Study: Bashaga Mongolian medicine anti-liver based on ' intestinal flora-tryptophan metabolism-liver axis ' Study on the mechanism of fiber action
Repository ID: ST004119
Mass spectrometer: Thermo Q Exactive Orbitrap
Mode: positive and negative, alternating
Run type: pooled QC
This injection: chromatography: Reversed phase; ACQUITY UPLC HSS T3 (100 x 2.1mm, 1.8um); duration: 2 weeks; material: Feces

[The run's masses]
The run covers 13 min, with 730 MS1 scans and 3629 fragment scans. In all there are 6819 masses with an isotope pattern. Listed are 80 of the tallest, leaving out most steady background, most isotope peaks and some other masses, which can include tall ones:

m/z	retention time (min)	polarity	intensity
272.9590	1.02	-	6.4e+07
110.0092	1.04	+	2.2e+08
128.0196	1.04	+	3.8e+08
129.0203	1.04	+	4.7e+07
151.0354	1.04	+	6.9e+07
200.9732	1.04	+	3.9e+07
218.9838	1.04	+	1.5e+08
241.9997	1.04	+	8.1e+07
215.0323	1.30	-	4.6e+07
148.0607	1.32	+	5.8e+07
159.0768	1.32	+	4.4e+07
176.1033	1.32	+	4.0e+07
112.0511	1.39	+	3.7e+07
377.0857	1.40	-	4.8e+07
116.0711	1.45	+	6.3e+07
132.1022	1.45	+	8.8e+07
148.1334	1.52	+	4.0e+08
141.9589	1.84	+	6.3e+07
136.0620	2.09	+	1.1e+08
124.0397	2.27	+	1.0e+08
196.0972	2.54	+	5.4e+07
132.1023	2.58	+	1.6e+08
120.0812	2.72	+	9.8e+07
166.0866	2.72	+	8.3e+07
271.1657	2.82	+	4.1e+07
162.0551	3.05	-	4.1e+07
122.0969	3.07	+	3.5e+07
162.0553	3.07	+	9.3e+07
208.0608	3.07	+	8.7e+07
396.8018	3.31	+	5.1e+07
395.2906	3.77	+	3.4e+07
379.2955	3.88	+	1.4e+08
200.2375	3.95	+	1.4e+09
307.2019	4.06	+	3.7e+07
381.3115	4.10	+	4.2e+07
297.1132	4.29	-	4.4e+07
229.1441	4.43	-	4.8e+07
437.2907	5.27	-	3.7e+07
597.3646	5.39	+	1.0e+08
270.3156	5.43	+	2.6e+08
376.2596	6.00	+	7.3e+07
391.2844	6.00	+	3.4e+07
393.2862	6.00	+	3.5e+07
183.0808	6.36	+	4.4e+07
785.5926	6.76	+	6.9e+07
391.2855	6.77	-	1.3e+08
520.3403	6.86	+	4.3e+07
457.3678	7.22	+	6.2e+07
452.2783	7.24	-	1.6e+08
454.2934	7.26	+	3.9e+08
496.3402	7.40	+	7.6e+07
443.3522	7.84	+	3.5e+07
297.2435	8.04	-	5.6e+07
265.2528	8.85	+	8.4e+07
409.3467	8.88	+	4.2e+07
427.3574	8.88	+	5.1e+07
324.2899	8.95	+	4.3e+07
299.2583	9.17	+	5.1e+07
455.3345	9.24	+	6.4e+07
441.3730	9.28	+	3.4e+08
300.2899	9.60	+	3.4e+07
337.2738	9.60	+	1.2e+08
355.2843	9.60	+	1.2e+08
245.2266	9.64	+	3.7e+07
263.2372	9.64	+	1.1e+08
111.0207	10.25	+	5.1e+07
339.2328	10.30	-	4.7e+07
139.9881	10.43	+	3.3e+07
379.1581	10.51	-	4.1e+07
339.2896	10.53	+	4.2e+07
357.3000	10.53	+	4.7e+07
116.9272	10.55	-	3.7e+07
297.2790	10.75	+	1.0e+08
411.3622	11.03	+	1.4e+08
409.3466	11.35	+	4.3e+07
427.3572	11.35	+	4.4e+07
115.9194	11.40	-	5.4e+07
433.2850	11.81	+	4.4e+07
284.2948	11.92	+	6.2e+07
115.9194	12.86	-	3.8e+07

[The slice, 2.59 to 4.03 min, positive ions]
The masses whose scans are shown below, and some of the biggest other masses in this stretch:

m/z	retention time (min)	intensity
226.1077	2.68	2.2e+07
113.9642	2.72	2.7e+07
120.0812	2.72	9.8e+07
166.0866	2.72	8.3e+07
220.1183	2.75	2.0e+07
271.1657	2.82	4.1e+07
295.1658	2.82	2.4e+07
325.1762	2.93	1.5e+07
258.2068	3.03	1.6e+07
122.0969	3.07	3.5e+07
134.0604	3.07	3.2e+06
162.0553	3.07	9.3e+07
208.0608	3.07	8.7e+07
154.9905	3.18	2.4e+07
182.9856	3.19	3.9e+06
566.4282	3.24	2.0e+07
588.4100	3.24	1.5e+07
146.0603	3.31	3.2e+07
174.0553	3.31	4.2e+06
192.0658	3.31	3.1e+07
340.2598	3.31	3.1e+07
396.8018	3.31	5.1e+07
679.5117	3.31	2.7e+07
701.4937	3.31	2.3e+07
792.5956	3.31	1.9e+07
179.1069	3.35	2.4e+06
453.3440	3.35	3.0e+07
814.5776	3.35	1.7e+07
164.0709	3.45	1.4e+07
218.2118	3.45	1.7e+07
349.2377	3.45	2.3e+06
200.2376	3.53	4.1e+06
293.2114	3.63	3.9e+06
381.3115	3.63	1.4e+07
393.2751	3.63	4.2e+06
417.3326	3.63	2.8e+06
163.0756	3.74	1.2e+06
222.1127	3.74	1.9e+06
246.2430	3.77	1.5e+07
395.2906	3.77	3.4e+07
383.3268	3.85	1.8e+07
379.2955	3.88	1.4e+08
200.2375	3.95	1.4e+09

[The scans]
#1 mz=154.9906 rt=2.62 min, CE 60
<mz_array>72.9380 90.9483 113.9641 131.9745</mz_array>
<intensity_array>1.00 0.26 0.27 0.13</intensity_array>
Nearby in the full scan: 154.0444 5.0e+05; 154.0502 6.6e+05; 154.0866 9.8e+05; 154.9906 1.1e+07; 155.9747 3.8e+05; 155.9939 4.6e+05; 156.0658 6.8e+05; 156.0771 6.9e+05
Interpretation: Likely inorganic or metal-containing ion. (p = 0.80)

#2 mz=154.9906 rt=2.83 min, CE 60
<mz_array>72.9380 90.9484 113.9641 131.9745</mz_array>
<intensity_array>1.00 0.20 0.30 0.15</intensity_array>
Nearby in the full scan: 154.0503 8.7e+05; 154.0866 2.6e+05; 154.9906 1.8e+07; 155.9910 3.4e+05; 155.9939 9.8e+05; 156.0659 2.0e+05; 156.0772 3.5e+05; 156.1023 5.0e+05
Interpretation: Likely inorganic or metal-containing ion. (p = 0.80)

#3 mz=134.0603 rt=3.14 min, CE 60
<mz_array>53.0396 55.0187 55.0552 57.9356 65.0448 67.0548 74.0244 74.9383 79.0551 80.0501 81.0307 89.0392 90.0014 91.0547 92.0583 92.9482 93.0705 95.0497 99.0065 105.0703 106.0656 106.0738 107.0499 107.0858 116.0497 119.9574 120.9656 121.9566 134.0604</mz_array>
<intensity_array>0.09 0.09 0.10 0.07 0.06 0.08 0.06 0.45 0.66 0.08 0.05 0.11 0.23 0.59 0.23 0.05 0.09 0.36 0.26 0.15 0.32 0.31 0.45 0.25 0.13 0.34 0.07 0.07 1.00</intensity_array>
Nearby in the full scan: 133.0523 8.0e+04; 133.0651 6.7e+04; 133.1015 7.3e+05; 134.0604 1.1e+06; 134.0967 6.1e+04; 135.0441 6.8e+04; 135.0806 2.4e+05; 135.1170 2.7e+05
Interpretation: The ion is C8H8NO+. (p = 0.93).
Annotated peaks:
  53.0396 C4H5+ (C4H3NO lost)
  55.0187 C3H3O+ (C5H5N lost)
  67.0548 C5H7+ (C3HNO lost)
  79.0551 C6H7+ (C2HNO lost)
  80.0501 C5H6N+ (C3H2O lost)
  89.0392 C7H5+ (CH3NO lost)
  91.0547 C7H7+ (HNCO lost)
  95.0497 C6H7O+ (C2HN lost)
  106.0656 C7H8N+ (CO lost)
  107.0499 C7H7O+ (HCN lost)
  116.0497 C8H6N+ (H2O lost)
  134.0604 precursor
Chance of each structure:
  1,2,3,6-Tetrahydrophthalimide, O=C1NC(=O)C2CC=CCC12 as [M+H-H2O]+: 0.06
  Mandelonitrile, N#CC(O)c1ccccc1 as [M+H]+: 0.06
  something else: 0.88

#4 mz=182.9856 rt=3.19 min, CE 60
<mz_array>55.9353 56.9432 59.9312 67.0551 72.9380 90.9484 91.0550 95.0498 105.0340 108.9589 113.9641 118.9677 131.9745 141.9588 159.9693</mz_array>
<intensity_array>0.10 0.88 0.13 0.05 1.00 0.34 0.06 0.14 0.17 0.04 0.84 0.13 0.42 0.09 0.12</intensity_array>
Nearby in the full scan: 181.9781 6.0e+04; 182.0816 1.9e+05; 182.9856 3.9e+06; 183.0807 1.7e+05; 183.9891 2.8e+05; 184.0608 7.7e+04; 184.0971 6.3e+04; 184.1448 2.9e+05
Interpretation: Likely inorganic or metal-containing ion. (p = 0.80)

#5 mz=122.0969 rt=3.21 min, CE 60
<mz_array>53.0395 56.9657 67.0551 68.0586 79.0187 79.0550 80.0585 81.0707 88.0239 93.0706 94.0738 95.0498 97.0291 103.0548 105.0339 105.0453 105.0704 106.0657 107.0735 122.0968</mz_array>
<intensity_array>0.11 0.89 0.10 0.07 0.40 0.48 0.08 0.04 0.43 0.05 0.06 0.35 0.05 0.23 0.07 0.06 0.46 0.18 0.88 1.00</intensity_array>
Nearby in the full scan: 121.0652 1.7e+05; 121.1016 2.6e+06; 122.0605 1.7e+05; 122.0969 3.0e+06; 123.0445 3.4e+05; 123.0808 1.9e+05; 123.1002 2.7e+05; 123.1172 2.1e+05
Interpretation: Ion C8H12N+, likely [M+H]+ of C8H11N; structure open.

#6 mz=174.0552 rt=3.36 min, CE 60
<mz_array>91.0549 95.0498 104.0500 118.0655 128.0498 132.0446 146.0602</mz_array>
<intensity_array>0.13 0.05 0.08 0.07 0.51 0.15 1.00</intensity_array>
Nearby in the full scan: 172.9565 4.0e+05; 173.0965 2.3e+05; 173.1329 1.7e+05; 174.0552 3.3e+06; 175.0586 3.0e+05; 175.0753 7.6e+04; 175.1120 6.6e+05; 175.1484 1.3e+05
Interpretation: The ion is C10H8NO2+. (p = 1.00). Likely class: Indoles and derivatives.
Annotated peaks:
  91.0549 C7H7+ (C3HNO2 lost)
  104.0500 C7H6N+ (C3H2O2 lost)
  118.0655 C8H8N+ (C2O2 lost)
  128.0498 C9H6N+ (CH2O2 lost)
  132.0446 C8H6NO+ (C2H2O lost)
  146.0602 C9H8NO+ (CO lost)

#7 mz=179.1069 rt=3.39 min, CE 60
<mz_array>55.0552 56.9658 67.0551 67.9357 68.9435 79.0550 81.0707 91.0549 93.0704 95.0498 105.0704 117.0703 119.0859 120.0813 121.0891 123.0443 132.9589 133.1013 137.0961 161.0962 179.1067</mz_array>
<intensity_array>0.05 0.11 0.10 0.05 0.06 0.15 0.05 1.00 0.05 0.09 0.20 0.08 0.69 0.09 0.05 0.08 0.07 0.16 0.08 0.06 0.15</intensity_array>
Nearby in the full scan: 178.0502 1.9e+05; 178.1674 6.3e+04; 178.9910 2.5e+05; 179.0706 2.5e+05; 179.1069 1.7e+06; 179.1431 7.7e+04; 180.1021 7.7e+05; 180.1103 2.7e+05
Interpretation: The ion is C11H15O2+. (p = 1.00).
Annotated peaks:
  55.0552 C4H7+ (C7H8O2 lost)
  67.0551 C5H7+ (C6H8O2 lost)
  79.0550 C6H7+ (C5H8O2 lost)
  81.0707 C6H9+ (C5H6O2 lost)
  91.0549 C7H7+ (C4H8O2 lost)
  93.0704 C7H9+ (C4H6O2 lost)
  95.0498 C6H7O+ (C5H8O lost)
  105.0704 C8H9+ (C3H6O2 lost)
  117.0703 C9H9+ (C2H6O2 lost)
  119.0859 C9H11+ (C2H4O2 lost)
  123.0443 C7H7O2+ (C4H8 lost)
  133.1013 C10H13+ (CH2O2 lost)
  137.0961 C9H13O+ (C2H2O lost)
  161.0962 C11H13O+ (H2O lost)
  179.1067 precursor

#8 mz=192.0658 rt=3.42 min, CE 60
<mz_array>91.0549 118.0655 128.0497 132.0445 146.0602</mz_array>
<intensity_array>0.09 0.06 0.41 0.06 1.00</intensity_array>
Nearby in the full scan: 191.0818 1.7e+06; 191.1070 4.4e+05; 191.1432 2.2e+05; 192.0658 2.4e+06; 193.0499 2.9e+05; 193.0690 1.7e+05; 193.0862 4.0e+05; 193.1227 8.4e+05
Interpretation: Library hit: (2-oxo-2,3-dihydro-1H-indol-3-yl)acetic acid; C10H9NO3; [M+H]+; O=C(O)CC1C(=O)Nc2ccccc21. The isomer 2-oxo-1,2,3,4-tetrahydroquinoline-4-carboxylic acid (O=C1CC(C(=O)O)c2ccccc2N1) fits about as well. Class: Indoles and derivatives.
Annotated peaks:
  91.0549 C7H7+ (C3H3NO3 lost)
  118.0655 C8H8N+ (C2H2O3 lost)
  128.0497 C9H6N+ (CH2O2 + H2O lost)
  132.0445 C8H6NO+ (C2H4O2 lost)
  146.0602 C9H8NO+ (CH2O2 lost)

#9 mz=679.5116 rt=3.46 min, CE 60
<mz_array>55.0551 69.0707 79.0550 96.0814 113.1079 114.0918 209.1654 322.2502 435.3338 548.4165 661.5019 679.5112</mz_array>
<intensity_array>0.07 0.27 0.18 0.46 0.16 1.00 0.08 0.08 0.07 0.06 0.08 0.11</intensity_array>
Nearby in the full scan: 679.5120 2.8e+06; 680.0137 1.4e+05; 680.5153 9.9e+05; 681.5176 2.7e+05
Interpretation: Likely O=C1CCCCCNC(=O)CCCCCNC(=O)CCCCCNC(=O)CCCCCNC(=O)CCCCCNC(=O)CCCCCN1 (C36H66N6O6, [M+H]+). (p = 0.73). Likely class: Lactams.
Annotated peaks:
  55.0551 C4H7+
  69.0707 C5H9+
  79.0550 C6H7+
  96.0814 C6H10N+
  113.1079 C6H13N2+
  114.0918 C6H12NO+
  209.1654 C12H21N2O+
  322.2502 C18H32N3O2+
  679.5112 precursor
Chance of each structure for C36H66N6O6 [M+H]+:
  O=C1CCCCCNC(=O)CCCCCNC(=O)CCCCCNC(=O)CCCCCNC(=O)CCCCCNC(=O)CCCCCN1: 0.73
  something else: 0.27

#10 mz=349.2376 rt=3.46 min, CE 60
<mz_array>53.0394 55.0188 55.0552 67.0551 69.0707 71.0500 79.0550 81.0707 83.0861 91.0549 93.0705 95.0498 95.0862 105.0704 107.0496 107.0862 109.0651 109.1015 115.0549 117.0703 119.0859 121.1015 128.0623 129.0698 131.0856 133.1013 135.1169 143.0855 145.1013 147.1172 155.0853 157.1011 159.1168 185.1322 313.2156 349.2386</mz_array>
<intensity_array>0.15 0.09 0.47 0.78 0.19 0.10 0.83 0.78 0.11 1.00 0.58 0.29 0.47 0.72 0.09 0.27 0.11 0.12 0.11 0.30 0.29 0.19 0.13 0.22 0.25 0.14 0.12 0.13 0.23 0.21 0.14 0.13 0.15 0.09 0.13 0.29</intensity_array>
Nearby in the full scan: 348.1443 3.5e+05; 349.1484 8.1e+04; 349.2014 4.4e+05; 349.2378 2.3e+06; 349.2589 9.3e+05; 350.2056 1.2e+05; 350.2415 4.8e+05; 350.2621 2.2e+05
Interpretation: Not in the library, but it fragments like Oxandrolone (CC12COC(=O)CC1CCC1C2CCC2(C)C1CCC2(C)O) offset by +42.0106 = +C2H2O. Ion C21H33O4+, neutral C21H32O4. The formula is firmer than the structure.
Annotated peaks:
  53.0394 C4H5+
  55.0188 C3H3O+
  55.0552 C4H7+
  67.0551 C5H7+
  69.0707 C5H9+
  71.0500 C4H7O+
  79.0550 C6H7+
  81.0707 C6H9+
  91.0549 C7H7+
  93.0705 C7H9+
  95.0498 C6H7O+
  95.0862 C7H11+
  105.0704 C8H9+
  107.0496 C7H7O+
  107.0862 C8H11+
  109.0651 C7H9O+
  109.1015 C8H13+
  115.0549 C9H7+
  117.0703 C9H9+
  119.0859 C9H11+
  121.1015 C9H13+
  128.0623 C10H8+•
  129.0698 C10H9+
  131.0856 C10H11+
  133.1013 C10H13+
  135.1169 C10H15+
  143.0855 C11H11+
  145.1013 C11H13+
  147.1172 C11H15+
  157.1011 C12H13+ (C9H20O4 lost)
  159.1168 C12H15+ (C9H18O4 lost)
  349.2386 precursor

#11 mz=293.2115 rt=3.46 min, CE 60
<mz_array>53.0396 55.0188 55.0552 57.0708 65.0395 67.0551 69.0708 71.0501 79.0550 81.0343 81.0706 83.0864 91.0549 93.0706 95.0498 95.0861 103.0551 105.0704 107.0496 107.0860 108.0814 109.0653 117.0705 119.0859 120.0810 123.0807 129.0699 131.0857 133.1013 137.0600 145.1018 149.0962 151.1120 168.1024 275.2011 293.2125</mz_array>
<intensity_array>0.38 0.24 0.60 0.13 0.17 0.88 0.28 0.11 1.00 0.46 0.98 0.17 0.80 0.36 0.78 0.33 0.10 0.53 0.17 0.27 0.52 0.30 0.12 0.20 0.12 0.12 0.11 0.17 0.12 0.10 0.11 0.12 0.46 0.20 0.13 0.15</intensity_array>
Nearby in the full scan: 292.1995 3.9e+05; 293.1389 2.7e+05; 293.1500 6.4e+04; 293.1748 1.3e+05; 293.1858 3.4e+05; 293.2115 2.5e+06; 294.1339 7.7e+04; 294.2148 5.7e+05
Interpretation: Losses from the precursor: H2O to 275.2011. Low-mass fragments fit 151.1120 C10H15O+, 145.1018 C11H13+, 131.0857 C10H11+, 123.0807 C8H11O+, 119.0859 C9H11+, 117.0705 C9H9+, 109.0653 C7H9O+, 107.0860 C8H11+, 107.0496 C7H7O+, 105.0704 C8H9+, 103.0551 C8H7+, 95.0861 C7H11+, 95.0498 C6H7O+, 93.0706 C7H9+, 91.0549 C7H7+, 83.0864 C6H11+, 81.0706 C6H9+, 81.0343 C5H5O+, 79.0550 C6H7+.

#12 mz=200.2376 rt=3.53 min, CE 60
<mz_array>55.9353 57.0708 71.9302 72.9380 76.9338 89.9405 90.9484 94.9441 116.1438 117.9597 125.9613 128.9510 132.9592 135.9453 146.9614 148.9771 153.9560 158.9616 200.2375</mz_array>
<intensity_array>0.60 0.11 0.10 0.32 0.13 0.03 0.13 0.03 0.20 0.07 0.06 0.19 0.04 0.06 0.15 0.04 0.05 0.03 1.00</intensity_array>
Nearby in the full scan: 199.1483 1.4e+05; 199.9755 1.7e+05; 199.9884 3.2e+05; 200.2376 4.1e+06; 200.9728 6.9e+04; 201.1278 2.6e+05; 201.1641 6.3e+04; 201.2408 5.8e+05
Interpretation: Best ion formula, uncertain: C13H30N+. Much of the strong signal is not assigned to this ion.

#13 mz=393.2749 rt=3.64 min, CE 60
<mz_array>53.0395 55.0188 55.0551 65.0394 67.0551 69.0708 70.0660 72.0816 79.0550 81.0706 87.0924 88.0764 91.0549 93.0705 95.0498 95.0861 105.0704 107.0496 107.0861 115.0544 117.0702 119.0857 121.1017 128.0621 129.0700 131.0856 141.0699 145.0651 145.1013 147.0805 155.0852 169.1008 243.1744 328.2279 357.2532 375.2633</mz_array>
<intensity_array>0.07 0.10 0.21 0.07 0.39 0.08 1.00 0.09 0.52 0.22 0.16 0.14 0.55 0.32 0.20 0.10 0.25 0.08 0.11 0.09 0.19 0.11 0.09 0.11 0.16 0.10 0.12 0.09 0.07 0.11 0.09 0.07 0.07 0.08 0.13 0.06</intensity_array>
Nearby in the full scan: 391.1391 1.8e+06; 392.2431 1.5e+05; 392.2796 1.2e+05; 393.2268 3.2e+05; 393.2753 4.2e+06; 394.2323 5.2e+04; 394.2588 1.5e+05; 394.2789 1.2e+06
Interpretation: Best ion formula, uncertain: C22H37N2O4+. (p = 0.65).
Annotated peaks:
  53.0395 C4H5+
  55.0188 C3H3O+
  55.0551 C4H7+
  65.0394 C5H5+
  67.0551 C5H7+
  69.0708 C5H9+
  70.0660 C4H8N+
  72.0816 C4H10N+
  79.0550 C6H7+
  81.0706 C6H9+
  87.0924 C4H11N2+
  88.0764 C4H10NO+
  91.0549 C7H7+
  93.0705 C7H9+
  95.0498 C6H7O+
  95.0861 C7H11+
  105.0704 C8H9+
  107.0496 C7H7O+
  107.0861 C8H11+
  115.0544 C9H7+
  117.0702 C9H9+
  119.0857 C9H11+
  121.1017 C9H13+
  128.0621 C10H8+•
  129.0700 C10H9+
  131.0856 C10H11+
  141.0699 C11H9+
  145.0651 C10H9O+
  145.1013 C11H13+
  147.0805 C10H11O+
  328.2279 C21H30NO2+

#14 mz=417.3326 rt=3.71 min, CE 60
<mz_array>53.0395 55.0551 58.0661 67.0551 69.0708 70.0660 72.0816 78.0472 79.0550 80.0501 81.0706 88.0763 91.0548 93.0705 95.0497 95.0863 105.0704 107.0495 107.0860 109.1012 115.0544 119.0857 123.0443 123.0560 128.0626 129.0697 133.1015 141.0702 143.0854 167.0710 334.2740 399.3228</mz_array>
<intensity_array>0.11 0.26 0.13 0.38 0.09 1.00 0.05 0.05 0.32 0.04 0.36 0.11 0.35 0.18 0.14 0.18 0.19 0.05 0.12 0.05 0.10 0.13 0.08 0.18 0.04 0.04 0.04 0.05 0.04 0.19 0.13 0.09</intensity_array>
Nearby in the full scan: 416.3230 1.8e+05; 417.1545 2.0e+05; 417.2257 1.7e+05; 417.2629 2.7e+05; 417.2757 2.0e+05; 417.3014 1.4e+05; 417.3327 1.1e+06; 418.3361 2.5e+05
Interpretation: The ion is C22H45N2O5+. Another ion of the same compound would help confirm this. (p = 0.94).
Annotated peaks:
  53.0395 C4H5+
  55.0551 C4H7+
  58.0661 C3H8N+
  67.0551 C5H7+
  69.0708 C5H9+
  70.0660 C4H8N+
  72.0816 C4H10N+
  79.0550 C6H7+
  80.0501 C5H6N+
  81.0706 C6H9+
  88.0763 C4H10NO+
  91.0548 C7H7+
  93.0705 C7H9+
  95.0497 C6H7O+
  95.0863 C7H11+
  105.0704 C8H9+
  107.0495 C7H7O+
  107.0860 C8H11+
  109.1012 C8H13+
  115.0544 C9H7+
  119.0857 C9H11+
  123.0443 C7H7O2+
  123.0560 C6H7N2O+
  129.0697 C10H9+
  133.1015 C10H13+
  141.0702 C11H9+
  143.0854 C11H11+
  167.0710 C9H11O3+
  399.3228 C22H43N2O4+ (H2O lost)

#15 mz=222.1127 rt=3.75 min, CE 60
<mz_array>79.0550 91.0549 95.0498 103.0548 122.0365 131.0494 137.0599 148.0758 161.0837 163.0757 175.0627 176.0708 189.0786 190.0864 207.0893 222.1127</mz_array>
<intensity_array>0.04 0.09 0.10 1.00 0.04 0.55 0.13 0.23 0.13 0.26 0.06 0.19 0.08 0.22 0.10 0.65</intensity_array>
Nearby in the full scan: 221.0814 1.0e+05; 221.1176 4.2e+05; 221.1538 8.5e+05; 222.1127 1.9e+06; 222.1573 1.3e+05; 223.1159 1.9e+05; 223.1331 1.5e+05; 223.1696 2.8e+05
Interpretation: The ion is C12H16NO3+. (p = 0.99).
Annotated peaks:
  79.0550 C6H7+ (C6H9NO3 lost)
  91.0549 C7H7+ (C5H9NO3 lost)
  95.0498 C6H7O+ (C6H9NO2 lost)
  103.0548 C8H7+ (C4H9NO3 lost)
  131.0494 C9H7O+ (C3H9NO2 lost)
  137.0599 C8H9O2+ (C4H7NO lost)
  148.0758 C9H10NO+ (C3H6O2 lost)
  161.0837 C10H11NO+•
  163.0757 C10H11O2+ (C2H5NO lost)
  176.0708 C10H10NO2+ (C2H6O lost)
  190.0864 C11H12NO2+ (CH4O lost)
  207.0893 C11H13NO3+•
  222.1127 precursor
Chance of each structure for C12H15NO3 [M+H]+:
  N-[3-(4-hydroxy-3-methoxyphenyl)prop-2-enyl]acetamide, COc1cc(C=CCNC(C)=O)ccc1O: 0.28
  something else: 0.72

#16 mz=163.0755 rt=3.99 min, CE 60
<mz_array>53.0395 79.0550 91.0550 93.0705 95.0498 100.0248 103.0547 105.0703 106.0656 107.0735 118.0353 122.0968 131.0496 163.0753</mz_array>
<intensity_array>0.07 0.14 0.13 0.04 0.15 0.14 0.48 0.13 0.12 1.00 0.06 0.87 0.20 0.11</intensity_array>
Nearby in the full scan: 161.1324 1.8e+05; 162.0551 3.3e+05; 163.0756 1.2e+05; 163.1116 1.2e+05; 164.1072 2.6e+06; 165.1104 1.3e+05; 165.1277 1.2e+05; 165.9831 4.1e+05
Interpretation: Best ion formula, uncertain: C10H11O2+. Much of the strong signal is not assigned to this ion.

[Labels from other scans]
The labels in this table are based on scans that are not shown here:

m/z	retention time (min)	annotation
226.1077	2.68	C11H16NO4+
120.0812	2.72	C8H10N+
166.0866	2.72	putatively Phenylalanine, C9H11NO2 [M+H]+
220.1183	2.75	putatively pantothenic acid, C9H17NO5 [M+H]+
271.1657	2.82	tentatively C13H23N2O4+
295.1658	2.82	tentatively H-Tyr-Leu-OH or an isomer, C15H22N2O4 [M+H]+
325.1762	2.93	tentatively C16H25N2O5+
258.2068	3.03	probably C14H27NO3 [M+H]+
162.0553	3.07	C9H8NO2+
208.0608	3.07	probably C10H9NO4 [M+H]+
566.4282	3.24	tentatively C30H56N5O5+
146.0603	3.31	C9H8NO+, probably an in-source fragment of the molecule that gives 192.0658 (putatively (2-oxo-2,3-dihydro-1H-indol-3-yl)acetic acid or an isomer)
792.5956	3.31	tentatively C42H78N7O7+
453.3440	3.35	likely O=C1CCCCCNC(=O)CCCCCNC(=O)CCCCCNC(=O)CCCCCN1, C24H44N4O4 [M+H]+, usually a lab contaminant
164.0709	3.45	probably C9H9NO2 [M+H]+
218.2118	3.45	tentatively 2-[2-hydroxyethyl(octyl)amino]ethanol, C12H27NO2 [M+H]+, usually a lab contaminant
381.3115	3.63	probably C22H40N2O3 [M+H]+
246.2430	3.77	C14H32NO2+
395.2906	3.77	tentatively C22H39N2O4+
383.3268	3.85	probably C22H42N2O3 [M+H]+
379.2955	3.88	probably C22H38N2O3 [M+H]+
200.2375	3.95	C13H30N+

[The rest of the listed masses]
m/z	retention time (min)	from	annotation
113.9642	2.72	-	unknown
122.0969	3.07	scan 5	probably C8H11N [M+H]+
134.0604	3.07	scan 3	C8H8NO+
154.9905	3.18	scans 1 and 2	probably an inorganic or metal-containing ion
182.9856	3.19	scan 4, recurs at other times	probably an inorganic or metal-containing ion (perhaps background, or a peak's tail)
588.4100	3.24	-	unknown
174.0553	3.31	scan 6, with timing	probably [M+H-H2O]+ of the molecule that gives 192.0658 (putatively (2-oxo-2,3-dihydro-1H-indol-3-yl)acetic acid or an isomer)
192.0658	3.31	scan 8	putatively (2-oxo-2,3-dihydro-1H-indol-3-yl)acetic acid or an isomer, C10H9NO3 [M+H]+
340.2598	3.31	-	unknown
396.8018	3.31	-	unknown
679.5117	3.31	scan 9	likely O=C1CCCCCNC(=O)CCCCCNC(=O)CCCCCNC(=O)CCCCCNC(=O)CCCCCNC(=O)CCCCCN1, C36H66N6O6 [M+H]+, usually a lab contaminant
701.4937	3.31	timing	probably [M+Na]+ of the molecule that gives 679.5117 (C36H66N6O6), usually a lab contaminant
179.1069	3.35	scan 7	C11H15O2+
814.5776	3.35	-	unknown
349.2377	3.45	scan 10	C21H33O4+
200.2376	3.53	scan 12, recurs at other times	tentatively C13H30N+ (the spectrum may be mixed) (perhaps background, or a peak's tail)
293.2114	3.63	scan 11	unknown
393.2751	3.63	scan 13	tentatively C22H37N2O4+
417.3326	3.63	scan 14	probably C22H45N2O5+
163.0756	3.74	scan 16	tentatively C10H11O2+ (the spectrum may be mixed)
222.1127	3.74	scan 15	C12H16NO3+

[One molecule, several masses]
- At 3.31 min, 3 masses probably come from one molecule, putatively (2-oxo-2,3-dihydro-1H-indol-3-yl)acetic acid or an isomer (C10H9NO3): 192.0658 [M+H]+, 174.0553 [M+H-H2O]+ and 146.0603 fragment.
- At 3.31 min, 2 masses probably come from one molecule, likely O=C1CCCCCNC(=O)CCCCCNC(=O)CCCCCNC(=O)CCCCCNC(=O)CCCCCNC(=O)CCCCCN1 (C36H66N6O6), usually a lab contaminant: 679.5117 [M+H]+ and 701.4937 [M+Na]+.